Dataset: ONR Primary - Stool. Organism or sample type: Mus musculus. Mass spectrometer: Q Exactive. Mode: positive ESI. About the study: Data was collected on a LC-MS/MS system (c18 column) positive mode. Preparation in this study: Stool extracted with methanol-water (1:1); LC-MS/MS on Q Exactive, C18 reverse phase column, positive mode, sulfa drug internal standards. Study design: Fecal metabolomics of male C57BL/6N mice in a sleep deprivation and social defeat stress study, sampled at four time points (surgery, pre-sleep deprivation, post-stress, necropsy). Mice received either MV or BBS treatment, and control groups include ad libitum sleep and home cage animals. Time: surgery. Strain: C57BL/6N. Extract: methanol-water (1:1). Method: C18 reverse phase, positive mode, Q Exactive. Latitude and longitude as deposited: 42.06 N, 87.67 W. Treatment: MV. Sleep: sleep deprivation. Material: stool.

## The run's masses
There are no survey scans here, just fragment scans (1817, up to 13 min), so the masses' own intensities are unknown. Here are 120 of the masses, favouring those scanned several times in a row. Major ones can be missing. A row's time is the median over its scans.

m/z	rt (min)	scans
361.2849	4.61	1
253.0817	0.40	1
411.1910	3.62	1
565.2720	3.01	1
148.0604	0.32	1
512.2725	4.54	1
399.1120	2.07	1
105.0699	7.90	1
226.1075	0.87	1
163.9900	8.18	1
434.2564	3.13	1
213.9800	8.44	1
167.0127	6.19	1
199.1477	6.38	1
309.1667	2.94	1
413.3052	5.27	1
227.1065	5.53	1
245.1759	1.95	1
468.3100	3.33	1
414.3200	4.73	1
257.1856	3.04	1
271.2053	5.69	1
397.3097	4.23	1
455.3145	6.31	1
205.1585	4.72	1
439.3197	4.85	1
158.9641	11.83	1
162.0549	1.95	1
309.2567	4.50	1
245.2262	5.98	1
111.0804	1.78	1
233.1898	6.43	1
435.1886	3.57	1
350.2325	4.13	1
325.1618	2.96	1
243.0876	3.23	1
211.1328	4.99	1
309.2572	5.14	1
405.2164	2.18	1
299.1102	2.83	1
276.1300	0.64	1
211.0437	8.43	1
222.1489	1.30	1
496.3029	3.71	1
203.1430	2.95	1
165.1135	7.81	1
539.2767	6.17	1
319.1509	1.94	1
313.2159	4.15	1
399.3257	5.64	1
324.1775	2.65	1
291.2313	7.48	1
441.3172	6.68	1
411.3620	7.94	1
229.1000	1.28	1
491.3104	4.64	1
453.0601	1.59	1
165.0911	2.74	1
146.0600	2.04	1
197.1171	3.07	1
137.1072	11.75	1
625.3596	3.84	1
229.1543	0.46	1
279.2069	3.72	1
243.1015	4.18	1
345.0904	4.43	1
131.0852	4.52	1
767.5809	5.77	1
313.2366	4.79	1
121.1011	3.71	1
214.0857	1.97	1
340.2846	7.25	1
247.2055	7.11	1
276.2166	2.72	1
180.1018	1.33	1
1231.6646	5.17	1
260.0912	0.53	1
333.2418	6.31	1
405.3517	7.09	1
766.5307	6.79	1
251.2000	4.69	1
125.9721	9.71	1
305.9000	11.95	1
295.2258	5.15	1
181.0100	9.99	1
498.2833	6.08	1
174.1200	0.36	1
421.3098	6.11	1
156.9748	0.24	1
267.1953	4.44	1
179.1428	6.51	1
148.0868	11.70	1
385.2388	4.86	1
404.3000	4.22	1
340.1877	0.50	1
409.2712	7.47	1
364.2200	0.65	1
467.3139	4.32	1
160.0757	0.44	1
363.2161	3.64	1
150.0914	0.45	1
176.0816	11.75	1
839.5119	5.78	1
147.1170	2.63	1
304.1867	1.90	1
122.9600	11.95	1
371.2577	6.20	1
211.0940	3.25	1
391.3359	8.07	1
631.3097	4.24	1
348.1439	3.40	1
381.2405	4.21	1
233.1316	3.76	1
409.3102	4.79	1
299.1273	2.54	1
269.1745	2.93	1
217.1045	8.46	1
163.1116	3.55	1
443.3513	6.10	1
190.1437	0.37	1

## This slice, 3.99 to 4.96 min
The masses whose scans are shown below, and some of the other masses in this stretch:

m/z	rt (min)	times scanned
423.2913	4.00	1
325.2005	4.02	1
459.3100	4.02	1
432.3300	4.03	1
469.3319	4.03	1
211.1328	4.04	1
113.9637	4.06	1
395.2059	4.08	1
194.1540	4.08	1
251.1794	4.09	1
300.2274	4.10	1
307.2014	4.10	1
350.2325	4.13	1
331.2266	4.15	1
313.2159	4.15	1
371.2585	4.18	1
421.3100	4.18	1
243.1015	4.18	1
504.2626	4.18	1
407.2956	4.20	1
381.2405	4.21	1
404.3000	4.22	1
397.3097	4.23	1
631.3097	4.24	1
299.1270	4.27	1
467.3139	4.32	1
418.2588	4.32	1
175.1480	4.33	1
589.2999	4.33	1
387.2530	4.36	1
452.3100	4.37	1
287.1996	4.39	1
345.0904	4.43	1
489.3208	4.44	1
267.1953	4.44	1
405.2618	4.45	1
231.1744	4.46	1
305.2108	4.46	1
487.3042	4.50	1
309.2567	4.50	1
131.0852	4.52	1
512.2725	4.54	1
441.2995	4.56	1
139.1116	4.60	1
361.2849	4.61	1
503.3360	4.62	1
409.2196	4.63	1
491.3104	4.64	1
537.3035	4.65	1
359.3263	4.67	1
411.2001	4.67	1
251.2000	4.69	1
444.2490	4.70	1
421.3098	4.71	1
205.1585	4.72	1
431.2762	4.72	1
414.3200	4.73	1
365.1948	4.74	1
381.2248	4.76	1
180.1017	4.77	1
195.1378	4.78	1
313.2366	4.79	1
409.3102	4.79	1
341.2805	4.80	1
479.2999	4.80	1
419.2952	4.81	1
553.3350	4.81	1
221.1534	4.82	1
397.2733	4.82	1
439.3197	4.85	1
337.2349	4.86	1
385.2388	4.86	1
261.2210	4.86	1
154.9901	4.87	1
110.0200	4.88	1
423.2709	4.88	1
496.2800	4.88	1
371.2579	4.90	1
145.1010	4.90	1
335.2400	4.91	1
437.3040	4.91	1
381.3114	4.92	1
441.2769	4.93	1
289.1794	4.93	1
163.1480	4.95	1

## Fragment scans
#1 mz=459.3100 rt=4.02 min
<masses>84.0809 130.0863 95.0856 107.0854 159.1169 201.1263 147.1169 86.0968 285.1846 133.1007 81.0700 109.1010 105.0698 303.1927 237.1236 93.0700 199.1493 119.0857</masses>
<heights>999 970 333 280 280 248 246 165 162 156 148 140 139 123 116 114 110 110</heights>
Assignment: Fragments with one fitting formula: 159.1169 C12H15+, 147.1169 C11H15+, 133.1007 C10H13+, 130.0863 C6H12NO2+, 119.0857 C9H11+, 109.1010 C8H13+, 107.0854 C8H11+, 105.0698 C8H9+, 95.0856 C7H11+, 93.0700 C7H9+, 86.0968 C5H12N+, 84.0809 C5H10N+, 81.0700 C6H9+. Often a marker: 86.0968 (leucine or isoleucine immonium), 84.0809 (lysine or pipecolate immonium); isomers are possible. No formula scored well. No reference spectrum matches.

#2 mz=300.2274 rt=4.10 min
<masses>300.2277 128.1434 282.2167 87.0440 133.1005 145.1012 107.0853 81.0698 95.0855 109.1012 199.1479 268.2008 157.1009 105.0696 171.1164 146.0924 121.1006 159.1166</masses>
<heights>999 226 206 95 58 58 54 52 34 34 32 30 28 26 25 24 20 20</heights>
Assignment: Formula only (level 4): C15H29N3O3, [M+H]+.
Assigned peaks:
  m/z 300.2277 C15H30N3O3+ precursor
  m/z 282.2167 C15H28N3O2+ (loss of H2O)
  m/z 268.2008 C14H26N3O2+ (loss of CH4O)
  m/z 171.1164 C13H15+
  m/z 159.1166 C12H15+
  m/z 157.1009 C12H13+
  m/z 146.0924 C5H12N3O2+ (loss of C10H18O)
  m/z 145.1012 C11H13+
  m/z 133.1005 C10H13+
  m/z 128.1434 C8H18N+ (loss of C7H12N2O3)
  m/z 121.1006 C9H13+ (loss of C6H17N3O3)
  m/z 109.1012 C8H13+ (loss of C7H17N3O3)
  m/z 107.0853 C8H11+ (loss of C7H19N3O3)
  m/z 105.0696 C8H9+
  m/z 95.0855 C7H11+
  m/z 87.0440 C4H7O2+
  m/z 81.0698 C6H9+

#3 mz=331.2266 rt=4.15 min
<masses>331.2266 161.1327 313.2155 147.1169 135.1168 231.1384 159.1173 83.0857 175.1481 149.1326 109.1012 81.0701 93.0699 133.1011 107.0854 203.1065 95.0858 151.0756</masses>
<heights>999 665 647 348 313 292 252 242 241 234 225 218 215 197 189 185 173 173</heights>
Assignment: Level 3: related to the [M+H-H2O]+ ion of Androsterone, CC12CCC3C(CCC4CC(O)CCC43C)C1CCC2=O, with +C2H2O2 (+58.0055 Da). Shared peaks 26, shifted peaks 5. Ion formula C21H31O3+. Treat the relationship as a lead only.
Assigned peaks:
  m/z 331.2266 C21H31O3+ precursor
  m/z 313.2155 C21H29O2+ (loss of H2O)
  m/z 231.1384 C15H19O2+ (loss of C6H12O)
  m/z 203.1065 C13H15O2+ (loss of C8H16O)
  m/z 175.1481 C13H19+ (loss of C8H12O3)
  m/z 161.1327 C12H17+ (loss of C9H14O3)
  m/z 159.1173 C12H15+ (loss of C9H16O3)
  m/z 151.0756 C9H11O2+ (loss of C12H20O)
  m/z 149.1326 C11H17+ (loss of C10H14O3)
  m/z 147.1169 C11H15+ (loss of C10H16O3)
  m/z 135.1168 C10H15+ (loss of C11H16O3)
  m/z 133.1011 C10H13+ (loss of C11H18O3)
  m/z 109.1012 C8H13+
  m/z 107.0854 C8H11+
  m/z 95.0858 C7H11+
  m/z 93.0699 C7H9+
  m/z 83.0857 C6H11+
  m/z 81.0701 C6H9+

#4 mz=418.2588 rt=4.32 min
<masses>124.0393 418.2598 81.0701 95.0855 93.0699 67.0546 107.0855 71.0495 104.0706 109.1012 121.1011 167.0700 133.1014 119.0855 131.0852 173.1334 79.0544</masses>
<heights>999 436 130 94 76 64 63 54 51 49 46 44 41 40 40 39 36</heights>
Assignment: Formula only (level 4): C24H35NO5, [M+H]+.
Assigned peaks:
  m/z 418.2598 C24H36NO5+ precursor
  m/z 167.0700 C9H11O3+
  m/z 133.1014 C10H13+
  m/z 131.0852 C10H11+
  m/z 124.0393 C6H6NO2+
  m/z 121.1011 C9H13+
  m/z 119.0855 C9H11+
  m/z 109.1012 C8H13+
  m/z 107.0855 C8H11+
  m/z 104.0706 C4H10NO2+
  m/z 95.0855 C7H11+
  m/z 93.0699 C7H9+
  m/z 81.0701 C6H9+
  m/z 71.0495 C4H7O+
  m/z 67.0546 C5H7+

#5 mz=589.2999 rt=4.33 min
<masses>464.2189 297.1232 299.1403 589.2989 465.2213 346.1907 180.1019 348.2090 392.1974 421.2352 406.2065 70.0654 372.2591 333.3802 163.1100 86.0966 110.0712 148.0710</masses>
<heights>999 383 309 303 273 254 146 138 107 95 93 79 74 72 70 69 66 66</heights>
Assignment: C33H41N4O6+; most likely C33H40N4O6 as [M+H]+. No structure assigned. Class: Tetrapyrroles and derivatives.
Assigned peaks:
  m/z 589.2989 C33H41N4O6+ precursor
  m/z 464.2189 C26H30N3O5+ (loss of C7H11NO)
  m/z 392.1974 C23H26N3O3+ (loss of C10H15NO3)
  m/z 348.2090 C24H28O2+•
  m/z 346.1907 C22H24N3O+
  m/z 299.1403 C17H19N2O3+
  m/z 297.1232 C17H17N2O3+
  m/z 180.1019 C10H14NO2+
  m/z 148.0710 C4H10N3O3+
  m/z 110.0712 C5H8N3+
  m/z 86.0966 C5H12N+
  m/z 70.0654 C4H8N+

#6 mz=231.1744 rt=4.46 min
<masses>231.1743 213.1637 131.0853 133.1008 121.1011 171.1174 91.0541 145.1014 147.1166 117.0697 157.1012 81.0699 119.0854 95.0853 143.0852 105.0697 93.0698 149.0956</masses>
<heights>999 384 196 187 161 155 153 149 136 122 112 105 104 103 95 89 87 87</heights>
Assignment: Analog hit: FA 18:3 | [M+H-H2O]+ | delta -30.0470 | -C2H6. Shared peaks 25, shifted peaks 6. That gives C16H23O+. The link is tentative.
Assigned peaks:
  m/z 231.1743 C16H23O+ precursor
  m/z 213.1637 C16H21+ (loss of H2O)
  m/z 171.1174 C13H15+ (loss of C3H8O)
  m/z 157.1012 C12H13+ (loss of C4H10O)
  m/z 149.0956 C10H13O+ (loss of C6H10)
  m/z 147.1166 C11H15+ (loss of C5H8O)
  m/z 145.1014 C11H13+ (loss of C5H10O)
  m/z 143.0852 C11H11+ (loss of C5H12O)
  m/z 133.1008 C10H13+ (loss of C6H10O)
  m/z 131.0853 C10H11+ (loss of C6H12O)
  m/z 121.1011 C9H13+ (loss of C7H10O)
  m/z 119.0854 C9H11+ (loss of C7H12O)
  m/z 117.0697 C9H9+ (loss of C7H14O)
  m/z 105.0697 C8H9+ (loss of C8H14O)
  m/z 95.0853 C7H11+ (loss of C9H12O)
  m/z 93.0698 C7H9+ (loss of C9H14O)
  m/z 91.0541 C7H7+ (loss of C9H16O)
  m/z 81.0699 C6H9+ (loss of C10H14O)

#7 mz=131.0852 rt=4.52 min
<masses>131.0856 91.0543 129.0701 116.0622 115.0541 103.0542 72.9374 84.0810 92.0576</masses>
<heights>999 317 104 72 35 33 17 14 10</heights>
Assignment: Ion formula C10H11+; adduct and structure open.
Assigned peaks:
  m/z 131.0856 C10H11+ precursor
  m/z 116.0622 C9H8+•
  m/z 115.0541 C9H7+ (loss of CH4)
  m/z 103.0542 C8H7+ (loss of C2H4)
  m/z 91.0543 C7H7+ (loss of C3H4)

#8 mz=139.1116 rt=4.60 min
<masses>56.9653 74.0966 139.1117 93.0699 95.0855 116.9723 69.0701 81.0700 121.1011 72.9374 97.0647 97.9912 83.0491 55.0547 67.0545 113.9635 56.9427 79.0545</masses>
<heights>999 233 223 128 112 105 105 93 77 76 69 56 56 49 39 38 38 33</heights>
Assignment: Ion formula C9H15O+; adduct and structure open. Much of the strong signal is not assigned to this ion.

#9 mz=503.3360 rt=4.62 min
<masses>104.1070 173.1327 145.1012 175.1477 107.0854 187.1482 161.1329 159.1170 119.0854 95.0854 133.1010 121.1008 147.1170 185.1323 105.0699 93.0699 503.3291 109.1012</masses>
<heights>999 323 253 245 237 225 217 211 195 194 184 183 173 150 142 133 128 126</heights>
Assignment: Ion formula C30H47O6+; adduct and structure open.
Assigned peaks:
  m/z 187.1482 C14H19+
  m/z 185.1323 C14H17+
  m/z 175.1477 C13H19+
  m/z 173.1327 C13H17+
  m/z 161.1329 C12H17+
  m/z 159.1170 C12H15+
  m/z 147.1170 C11H15+
  m/z 145.1012 C11H13+
  m/z 133.1010 C10H13+
  m/z 121.1008 C9H13+
  m/z 119.0854 C9H11+
  m/z 109.1012 C8H13+
  m/z 107.0854 C8H11+
  m/z 105.0699 C8H9+
  m/z 95.0854 C7H11+
  m/z 93.0699 C7H9+

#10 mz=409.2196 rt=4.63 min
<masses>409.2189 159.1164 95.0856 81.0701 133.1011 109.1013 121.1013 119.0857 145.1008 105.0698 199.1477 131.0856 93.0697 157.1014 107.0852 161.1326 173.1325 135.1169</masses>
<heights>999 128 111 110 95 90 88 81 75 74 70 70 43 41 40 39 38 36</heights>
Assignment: Fragments with one fitting formula: 173.1325 C13H17+, 161.1326 C12H17+, 159.1164 C12H15+, 157.1014 C12H13+, 145.1008 C11H13+, 135.1169 C10H15+, 133.1011 C10H13+, 131.0856 C10H11+, 121.1013 C9H13+, 119.0857 C9H11+, 109.1013 C8H13+, 107.0852 C8H11+, 105.0698 C8H9+, 95.0856 C7H11+, 93.0697 C7H9+, 81.0701 C6H9+. No formula scored well. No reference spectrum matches.

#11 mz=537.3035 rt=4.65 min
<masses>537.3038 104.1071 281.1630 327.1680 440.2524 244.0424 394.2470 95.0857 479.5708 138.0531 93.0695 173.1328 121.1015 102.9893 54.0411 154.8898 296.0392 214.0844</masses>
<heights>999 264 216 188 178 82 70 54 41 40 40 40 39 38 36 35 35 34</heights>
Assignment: C28H42N4NaO5+; most likely C28H42N4O5 as [M+Na]+. No structure assigned. This ion alone may not settle the call.
Assigned peaks:
  m/z 537.3038 C28H42N4NaO5+ precursor
  m/z 327.1680 C17H24N2NaO3+
  m/z 296.0392 C13H9N2NaO5+•
  m/z 281.1630 C16H22N2NaO+
  m/z 214.0844 C11H13NNaO2+
  m/z 173.1328 C13H17+
  m/z 138.0531 C5H9NNaO2+
  m/z 121.1015 C9H13+
  m/z 104.1071 C5H14NO+
  m/z 102.9893 C3N2NaO+
  m/z 95.0857 C7H11+
  m/z 93.0695 C7H9+

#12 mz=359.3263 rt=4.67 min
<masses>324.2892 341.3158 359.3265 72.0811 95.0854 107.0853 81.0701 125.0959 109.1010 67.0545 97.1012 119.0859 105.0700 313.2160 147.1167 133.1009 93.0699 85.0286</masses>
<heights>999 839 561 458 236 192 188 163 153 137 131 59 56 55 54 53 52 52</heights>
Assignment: C20H43N2O3+; most likely C20H42N2O3 as [M+H]+. No structure assigned.
Assigned peaks:
  m/z 359.3265 C20H43N2O3+ precursor
  m/z 341.3158 C20H41N2O2+ (loss of H2O)
  m/z 324.2892 C20H38NO2+ (loss of H2O + NH3)
  m/z 147.1167 C11H15+
  m/z 133.1009 C10H13+
  m/z 125.0959 C8H13O+
  m/z 119.0859 C9H11+
  m/z 109.1010 C8H13+
  m/z 107.0853 C8H11+
  m/z 105.0700 C8H9+
  m/z 97.1012 C7H13+
  m/z 95.0854 C7H11+
  m/z 93.0699 C7H9+
  m/z 85.0286 C4H5O2+
  m/z 81.0701 C6H9+
  m/z 72.0811 C4H10N+
  m/z 67.0545 C5H7+
Possible structures for C20H42N2O3 [M+H]+ (probability):
  7% NCCCCNC(=O)CCCCCCCCC(O)CCCCCCO (in silico)
  4% NCCCCNC(=O)CCCCCCCC(O)CCCCCCCO (in silico)
  89% none of these

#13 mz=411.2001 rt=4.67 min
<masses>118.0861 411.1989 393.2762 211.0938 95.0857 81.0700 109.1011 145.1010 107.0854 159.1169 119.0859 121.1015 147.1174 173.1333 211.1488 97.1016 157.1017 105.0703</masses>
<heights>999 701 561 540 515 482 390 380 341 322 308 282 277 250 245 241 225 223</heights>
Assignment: Ion formula probably C19H32NaO8+. This scan alone may not settle the call.
Assigned peaks:
  m/z 411.1989 C19H32NaO8+ precursor
  m/z 211.1488 C16H19+
  m/z 211.0938 C9H16NaO4+
  m/z 173.1333 C13H17+
  m/z 159.1169 C12H15+
  m/z 157.1017 C12H13+
  m/z 147.1174 C11H15+
  m/z 145.1010 C11H13+
  m/z 121.1015 C9H13+
  m/z 119.0859 C9H11+
  m/z 109.1011 C8H13+
  m/z 107.0854 C8H11+
  m/z 105.0703 C8H9+
  m/z 97.1016 C7H13+
  m/z 95.0857 C7H11+
  m/z 81.0700 C6H9+
Possible structures for C19H32O8 [M+Na]+ (probability):
  12% 5a,6a-Epoxy-7E-megastigmene-3a,9e-diol 3-glucoside, CC(O)C=CC12OC1(C)CC(OC1OC(CO)C(O)C(O)C1O)CC2(C)C
  88% none of these

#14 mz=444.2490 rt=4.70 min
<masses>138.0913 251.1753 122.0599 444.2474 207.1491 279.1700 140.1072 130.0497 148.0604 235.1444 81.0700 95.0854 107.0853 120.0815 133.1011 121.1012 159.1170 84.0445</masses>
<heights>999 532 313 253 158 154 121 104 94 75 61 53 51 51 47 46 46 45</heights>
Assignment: Ranked ion formulas (unconfirmed): C24H34N3O5+ 0.70. The first would be C24H33N3O5 as [M+H]+. Assuming C24H34N3O5+: fragment formulas: 279.1700 C15H23N2O3+, 251.1753 C14H23N2O2+, 235.1444 C13H19N2O2+, 207.1491 C12H19N2O+, 159.1170 C12H15+, 148.0604 C5H10NO4+, 140.1072 C8H14NO+, 138.0913 C8H12NO+, 133.1011 C10H13+, 130.0497 C5H8NO3+, 122.0599 C7H8NO+, 121.1012 C9H13+, 120.0815 C8H10N+, 107.0853 C8H11+, 95.0854 C7H11+, 84.0445 C4H6NO+, 81.0700 C6H9+. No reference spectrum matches.

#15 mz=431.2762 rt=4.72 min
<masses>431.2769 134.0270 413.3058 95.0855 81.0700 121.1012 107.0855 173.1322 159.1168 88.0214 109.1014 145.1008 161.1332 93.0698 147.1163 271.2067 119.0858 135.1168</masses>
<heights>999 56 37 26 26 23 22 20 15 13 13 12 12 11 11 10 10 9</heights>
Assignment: C24H40NaO5+; most likely C24H40O5 as [M+Na]+. No structure assigned. Class: Steroids and steroid derivatives. This scan alone may not settle the call.
Assigned peaks:
  m/z 431.2769 C24H40NaO5+ precursor
  m/z 271.2067 C19H27O+
  m/z 173.1322 C13H17+
  m/z 161.1332 C12H17+
  m/z 159.1168 C12H15+
  m/z 147.1163 C11H15+
  m/z 145.1008 C11H13+
  m/z 135.1168 C10H15+
  m/z 121.1012 C9H13+
  m/z 119.0858 C9H11+
  m/z 109.1014 C8H13+
  m/z 107.0855 C8H11+
  m/z 95.0855 C7H11+
  m/z 93.0698 C7H9+
  m/z 81.0700 C6H9+
Possible structures for C24H40O5 [M+Na]+ (probability):
  18% cholic acid, CC(CCC(=O)O)C1CCC2C3C(O)CC4CC(O)CCC4(C)C3CC(O)C12C
  4% CC(C(=O)OCCO)C1CCC2C3C(O)CC4CC(O)CCC4(C)C3CCC12C
  3% 3alpha,11beta,12beta-Trihydroxy-5beta-cholan-24-oic Acid, CC(CCC(=O)O)C1CCC2C3CCC4CC(O)CCC4(C)C3C(O)C(O)C12C
  3% 6a,12a-Dihydroxylithocholic acid, CC(CCC(=O)O)C1CCC2C3CC(O)C4CC(O)CCC4(C)C3CC(O)C12C
  3% 1,3,12-Trihydroxycholan-24-oic acid, CC(CCC(=O)O)C1CCC2C3CCC4CC(O)CC(O)C4(C)C3CC(O)C12C
  69% none of these

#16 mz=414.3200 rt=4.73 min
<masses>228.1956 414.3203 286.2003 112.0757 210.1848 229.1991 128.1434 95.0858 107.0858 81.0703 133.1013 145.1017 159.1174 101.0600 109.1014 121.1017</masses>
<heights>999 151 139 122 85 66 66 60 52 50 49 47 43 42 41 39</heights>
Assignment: Ion formula probably C23H44NO5+. This scan alone may not settle the call.
Assigned peaks:
  m/z 414.3203 C23H44NO5+ precursor
  m/z 286.2003 C15H28NO4+ (loss of C8H16O)
  m/z 228.1956 C13H26NO2+ (loss of C10H18O3)
  m/z 210.1848 C13H24NO+
  m/z 159.1174 C12H15+
  m/z 145.1017 C11H13+
  m/z 133.1013 C10H13+
  m/z 128.1434 C8H18N+
  m/z 112.0757 C6H10NO+
  m/z 109.1014 C8H13+
  m/z 107.0858 C8H11+
  m/z 101.0600 C5H9O2+
  m/z 95.0858 C7H11+
  m/z 81.0703 C6H9+

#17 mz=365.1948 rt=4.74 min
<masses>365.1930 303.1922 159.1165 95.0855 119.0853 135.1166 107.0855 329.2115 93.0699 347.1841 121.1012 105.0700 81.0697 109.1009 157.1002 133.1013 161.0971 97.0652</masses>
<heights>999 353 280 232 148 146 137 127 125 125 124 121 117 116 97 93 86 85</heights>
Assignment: Ion formula probably C18H30NaO6+. This scan alone may not settle the call.
Assigned peaks:
  m/z 365.1930 C18H30NaO6+ precursor
  m/z 347.1841 C18H28NaO5+ (loss of H2O)
  m/z 303.1922 C17H28NaO3+ (loss of CH2O3)
  m/z 159.1165 C12H15+
  m/z 157.1002 C12H13+
  m/z 135.1166 C10H15+
  m/z 133.1013 C10H13+
  m/z 121.1012 C9H13+
  m/z 119.0853 C9H11+
  m/z 109.1009 C8H13+
  m/z 107.0855 C8H11+
  m/z 105.0700 C8H9+
  m/z 97.0652 C6H9O+
  m/z 95.0855 C7H11+
  m/z 93.0699 C7H9+
  m/z 81.0697 C6H9+

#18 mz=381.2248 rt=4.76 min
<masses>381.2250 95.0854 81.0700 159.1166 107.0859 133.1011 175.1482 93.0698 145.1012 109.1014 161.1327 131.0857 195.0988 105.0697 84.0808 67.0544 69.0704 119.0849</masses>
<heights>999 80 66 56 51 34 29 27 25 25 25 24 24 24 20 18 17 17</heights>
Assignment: Fragments with one fitting formula: 161.1327 C12H17+, 159.1166 C12H15+, 145.1012 C11H13+, 133.1011 C10H13+, 131.0857 C10H11+, 119.0849 C9H11+, 109.1014 C8H13+, 107.0859 C8H11+, 105.0697 C8H9+, 95.0854 C7H11+, 93.0698 C7H9+, 84.0808 C5H10N+, 81.0700 C6H9+, 69.0704 C5H9+, 67.0544 C5H7+. Often a marker: 84.0808 (lysine or pipecolate immonium); isomers are possible. No formula scored well. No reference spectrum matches.

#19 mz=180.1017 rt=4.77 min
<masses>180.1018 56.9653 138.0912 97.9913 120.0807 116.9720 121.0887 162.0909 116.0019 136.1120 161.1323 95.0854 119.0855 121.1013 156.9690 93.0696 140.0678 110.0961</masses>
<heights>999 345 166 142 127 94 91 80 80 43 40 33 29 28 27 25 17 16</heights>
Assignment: Ion formula C10H14NO2+; adduct and structure open.

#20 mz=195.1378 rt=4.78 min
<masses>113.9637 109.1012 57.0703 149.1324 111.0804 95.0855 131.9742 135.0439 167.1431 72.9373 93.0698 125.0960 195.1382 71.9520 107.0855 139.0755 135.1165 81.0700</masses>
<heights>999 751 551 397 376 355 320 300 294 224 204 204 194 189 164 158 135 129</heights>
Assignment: C12H19O2+; most likely C12H18O2 as [M+H]+. No structure assigned.
Assigned peaks:
  m/z 195.1382 C12H19O2+ precursor
  m/z 167.1431 C11H19O+ (loss of CO)
  m/z 149.1324 C11H17+ (loss of CH2O2)
  m/z 139.0755 C8H11O2+ (loss of C4H8)
  m/z 135.1165 C10H15+ (loss of C2H4O2)
  m/z 125.0960 C8H13O+ (loss of C4H6O)
  m/z 111.0804 C7H11O+ (loss of C5H8O)
  m/z 109.1012 C8H13+ (loss of C4H6O2)
  m/z 107.0855 C8H11+ (loss of C4H8O2)
  m/z 95.0855 C7H11+ (loss of C5H8O2)
  m/z 93.0698 C7H9+ (loss of C5H10O2)
  m/z 81.0700 C6H9+ (loss of C6H10O2)
  m/z 57.0703 C4H9+ (loss of C8H10O2)

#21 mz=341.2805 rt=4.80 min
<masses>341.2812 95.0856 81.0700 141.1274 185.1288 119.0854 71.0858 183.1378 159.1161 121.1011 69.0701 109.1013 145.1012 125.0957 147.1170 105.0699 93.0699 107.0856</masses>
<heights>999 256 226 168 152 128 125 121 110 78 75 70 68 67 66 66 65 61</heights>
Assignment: Ion formula probably C19H37N2O3+. This scan alone may not settle the call.
Assigned peaks:
  m/z 341.2812 C19H37N2O3+ precursor
  m/z 185.1288 C9H17N2O2+ (loss of C10H20O)
  m/z 183.1378 C11H19O2+ (loss of C8H18N2O)
  m/z 159.1161 C12H15+
  m/z 147.1170 C11H15+
  m/z 145.1012 C11H13+
  m/z 141.1274 C9H17O+
  m/z 125.0957 C8H13O+
  m/z 121.1011 C9H13+
  m/z 119.0854 C9H11+
  m/z 109.1013 C8H13+
  m/z 107.0856 C8H11+
  m/z 105.0699 C8H9+
  m/z 95.0856 C7H11+
  m/z 93.0699 C7H9+
  m/z 81.0700 C6H9+
  m/z 71.0858 C5H11+
  m/z 69.0701 C5H9+

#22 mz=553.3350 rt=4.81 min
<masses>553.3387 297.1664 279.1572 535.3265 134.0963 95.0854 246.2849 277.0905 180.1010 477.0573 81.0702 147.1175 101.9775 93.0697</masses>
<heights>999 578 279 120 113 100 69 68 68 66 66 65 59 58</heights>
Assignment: Losses from the precursor: H2O to 535.3265. Fragments with one fitting formula: 147.1175 C11H15+, 134.0963 C9H12N+, 95.0854 C7H11+, 93.0697 C7H9+, 81.0702 C6H9+. Ranked ion formulas (unconfirmed): C29H46N4NaO5+ 0.13. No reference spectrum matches.

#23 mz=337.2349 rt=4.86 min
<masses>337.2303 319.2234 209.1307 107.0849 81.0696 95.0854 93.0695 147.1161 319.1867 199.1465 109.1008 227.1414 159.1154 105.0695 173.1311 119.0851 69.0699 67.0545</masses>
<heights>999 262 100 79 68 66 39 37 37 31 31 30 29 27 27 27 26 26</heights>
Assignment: Fragments with one fitting formula: 147.1161 C11H15+, 119.0851 C9H11+, 109.1008 C8H13+, 107.0849 C8H11+, 105.0695 C8H9+, 95.0854 C7H11+, 93.0695 C7H9+, 81.0696 C6H9+, 69.0699 C5H9+, 67.0545 C5H7+. Ranked ion formulas (unconfirmed): C18H34NaO4+ 0.19. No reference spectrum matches.

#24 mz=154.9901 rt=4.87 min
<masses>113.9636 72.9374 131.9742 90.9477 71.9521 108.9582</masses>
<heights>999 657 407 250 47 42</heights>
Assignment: Likely inorganic or metal-containing ion.

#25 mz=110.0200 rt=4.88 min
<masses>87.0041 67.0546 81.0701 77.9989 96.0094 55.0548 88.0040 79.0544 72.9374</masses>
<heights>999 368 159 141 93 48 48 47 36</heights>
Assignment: No formula scored well. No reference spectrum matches.

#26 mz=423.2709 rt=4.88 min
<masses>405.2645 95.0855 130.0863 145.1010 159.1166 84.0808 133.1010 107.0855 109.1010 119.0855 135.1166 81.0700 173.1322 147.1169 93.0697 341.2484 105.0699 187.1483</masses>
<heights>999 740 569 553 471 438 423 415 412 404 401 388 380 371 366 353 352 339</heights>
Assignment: Fragments with one fitting formula: 173.1322 C13H17+, 159.1166 C12H15+, 147.1169 C11H15+, 145.1010 C11H13+, 135.1166 C10H15+, 133.1010 C10H13+, 130.0863 C6H12NO2+, 119.0855 C9H11+, 109.1010 C8H13+, 107.0855 C8H11+, 105.0699 C8H9+, 95.0855 C7H11+, 93.0697 C7H9+, 84.0808 C5H10N+, 81.0700 C6H9+. Often a marker: 84.0808 (lysine or pipecolate immonium); isomers are possible. No formula scored well. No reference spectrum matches.

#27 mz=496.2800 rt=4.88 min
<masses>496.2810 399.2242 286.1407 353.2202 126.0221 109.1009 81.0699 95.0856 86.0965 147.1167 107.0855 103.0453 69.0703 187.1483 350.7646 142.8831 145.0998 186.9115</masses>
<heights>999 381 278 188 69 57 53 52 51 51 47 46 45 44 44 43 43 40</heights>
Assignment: Fragments with one fitting formula: 147.1167 C11H15+, 109.1009 C8H13+, 107.0855 C8H11+, 95.0856 C7H11+, 86.0965 C5H12N+, 81.0699 C6H9+, 69.0703 C5H9+. No formula scored well. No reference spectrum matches.

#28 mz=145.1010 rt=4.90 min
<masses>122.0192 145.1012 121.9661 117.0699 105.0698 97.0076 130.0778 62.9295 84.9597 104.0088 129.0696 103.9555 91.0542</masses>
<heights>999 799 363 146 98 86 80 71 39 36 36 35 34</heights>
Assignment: Ion formula C11H13+; adduct and structure open. This scan alone may not settle the call. Much of the strong signal is not assigned to this ion.

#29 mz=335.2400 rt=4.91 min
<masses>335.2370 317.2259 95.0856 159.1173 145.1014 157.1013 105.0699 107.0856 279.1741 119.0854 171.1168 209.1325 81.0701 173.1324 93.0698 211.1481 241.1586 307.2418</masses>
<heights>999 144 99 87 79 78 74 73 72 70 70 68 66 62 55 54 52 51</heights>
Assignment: Fragments with one fitting formula: 173.1324 C13H17+, 159.1173 C12H15+, 145.1014 C11H13+, 119.0854 C9H11+, 107.0856 C8H11+, 105.0699 C8H9+, 95.0856 C7H11+, 93.0698 C7H9+, 81.0701 C6H9+. No formula scored well. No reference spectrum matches.

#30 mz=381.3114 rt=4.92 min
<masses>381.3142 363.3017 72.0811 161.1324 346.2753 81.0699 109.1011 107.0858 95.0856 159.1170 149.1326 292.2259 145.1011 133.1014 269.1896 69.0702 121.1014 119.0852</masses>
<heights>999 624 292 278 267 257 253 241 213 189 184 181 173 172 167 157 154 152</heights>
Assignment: Losses from the precursor: H2O to 363.3017, H2O + NH3 to 346.2753. Ranked ion formulas (unconfirmed): C22H41N2O3+ 0.85. The first would be C22H40N2O3 as [M+H]+. Assuming C22H41N2O3+: assigned product ions: 363.3017 C22H39N2O2+, 346.2753 C22H36NO2+, 292.2259 C18H30NO2+, 161.1324 C12H17+, 159.1170 C12H15+, 149.1326 C11H17+, 145.1011 C11H13+, 133.1014 C10H13+, 121.1014 C9H13+, 119.0852 C9H11+, 109.1011 C8H13+, 107.0858 C8H11+, 95.0856 C7H11+, 81.0699 C6H9+, 72.0811 C4H10N+, 69.0702 C5H9+. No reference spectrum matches. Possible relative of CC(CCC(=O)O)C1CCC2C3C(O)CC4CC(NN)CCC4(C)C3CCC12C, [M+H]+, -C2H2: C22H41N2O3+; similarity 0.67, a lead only.

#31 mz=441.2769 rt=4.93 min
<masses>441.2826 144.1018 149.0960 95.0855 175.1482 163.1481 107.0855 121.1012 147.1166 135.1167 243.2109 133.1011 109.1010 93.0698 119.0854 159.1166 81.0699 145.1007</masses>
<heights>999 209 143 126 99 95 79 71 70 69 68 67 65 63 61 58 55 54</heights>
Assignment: Fragments with one fitting formula: 163.1481 C12H19+, 159.1166 C12H15+, 149.0960 C10H13O+, 147.1166 C11H15+, 145.1007 C11H13+, 144.1018 C7H14NO2+, 135.1167 C10H15+, 133.1011 C10H13+, 121.1012 C9H13+, 119.0854 C9H11+, 109.1010 C8H13+, 107.0855 C8H11+, 95.0855 C7H11+, 93.0698 C7H9+, 81.0699 C6H9+. Ranked ion formulas (unconfirmed): C23H41N2O4S+ 0.35. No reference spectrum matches.

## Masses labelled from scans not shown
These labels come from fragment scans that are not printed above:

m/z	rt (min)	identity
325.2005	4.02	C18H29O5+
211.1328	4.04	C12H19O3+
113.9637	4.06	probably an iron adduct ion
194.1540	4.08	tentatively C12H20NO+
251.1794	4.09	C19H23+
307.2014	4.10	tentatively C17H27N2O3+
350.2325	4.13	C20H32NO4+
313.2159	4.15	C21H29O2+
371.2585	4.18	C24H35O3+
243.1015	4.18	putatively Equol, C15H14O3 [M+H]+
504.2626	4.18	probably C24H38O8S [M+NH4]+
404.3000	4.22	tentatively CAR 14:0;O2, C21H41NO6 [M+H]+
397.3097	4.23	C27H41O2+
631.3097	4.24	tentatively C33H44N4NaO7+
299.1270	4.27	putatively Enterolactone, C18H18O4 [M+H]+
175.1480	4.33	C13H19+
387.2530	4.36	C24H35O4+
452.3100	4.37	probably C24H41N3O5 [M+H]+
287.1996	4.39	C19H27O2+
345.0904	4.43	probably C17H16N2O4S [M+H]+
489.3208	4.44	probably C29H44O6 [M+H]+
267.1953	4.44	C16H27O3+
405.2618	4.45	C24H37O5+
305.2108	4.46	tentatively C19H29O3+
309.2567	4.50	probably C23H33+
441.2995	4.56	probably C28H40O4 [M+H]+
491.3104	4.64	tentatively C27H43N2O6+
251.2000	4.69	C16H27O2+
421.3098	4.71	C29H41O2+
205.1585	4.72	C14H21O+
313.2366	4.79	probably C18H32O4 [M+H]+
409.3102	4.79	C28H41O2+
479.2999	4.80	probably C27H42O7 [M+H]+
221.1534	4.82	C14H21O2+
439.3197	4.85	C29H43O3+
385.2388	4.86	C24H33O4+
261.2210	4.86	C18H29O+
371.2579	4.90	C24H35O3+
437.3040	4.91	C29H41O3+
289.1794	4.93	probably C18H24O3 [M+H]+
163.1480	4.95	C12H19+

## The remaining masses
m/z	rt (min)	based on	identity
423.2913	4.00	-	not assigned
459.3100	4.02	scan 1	not assigned
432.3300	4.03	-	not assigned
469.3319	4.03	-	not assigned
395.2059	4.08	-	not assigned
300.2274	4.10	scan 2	probably C15H29N3O3 [M+H]+
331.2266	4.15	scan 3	C21H31O3+
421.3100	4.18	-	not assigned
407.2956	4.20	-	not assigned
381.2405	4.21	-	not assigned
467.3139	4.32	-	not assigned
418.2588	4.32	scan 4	probably C24H35NO5 [M+H]+
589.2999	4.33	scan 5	probably C33H40N4O6 [M+H]+
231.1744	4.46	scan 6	C16H23O+
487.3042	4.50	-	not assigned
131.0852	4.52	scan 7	C10H11+
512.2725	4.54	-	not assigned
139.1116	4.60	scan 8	probably C9H15O+ (the spectrum may be mixed)
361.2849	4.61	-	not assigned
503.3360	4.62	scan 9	C30H47O6+
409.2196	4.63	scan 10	not assigned
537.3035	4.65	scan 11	probably C28H42N4O5 [M+Na]+
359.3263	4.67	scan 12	probably C20H42N2O3 [M+H]+
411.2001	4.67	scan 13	tentatively C19H32NaO8+
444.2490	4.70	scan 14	not assigned
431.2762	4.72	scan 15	probably C24H40O5 [M+Na]+
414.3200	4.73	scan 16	tentatively C23H44NO5+
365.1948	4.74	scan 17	tentatively C18H30NaO6+
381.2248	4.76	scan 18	not assigned
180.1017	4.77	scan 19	probably C10H14NO2+
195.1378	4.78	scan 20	probably C12H18O2 [M+H]+
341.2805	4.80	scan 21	tentatively C19H37N2O3+
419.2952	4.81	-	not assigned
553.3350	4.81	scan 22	not assigned
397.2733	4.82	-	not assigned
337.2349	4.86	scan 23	not assigned
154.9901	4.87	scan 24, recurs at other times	probably an inorganic or metal-containing ion (perhaps background, or a peak's tail)
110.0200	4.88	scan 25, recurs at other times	not assigned (perhaps background, or a peak's tail)
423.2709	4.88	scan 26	not assigned
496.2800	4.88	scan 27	not assigned
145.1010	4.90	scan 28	probably C11H13+ (the spectrum may be mixed)
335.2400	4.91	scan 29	not assigned
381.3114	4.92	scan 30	not assigned
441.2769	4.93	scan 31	not assigned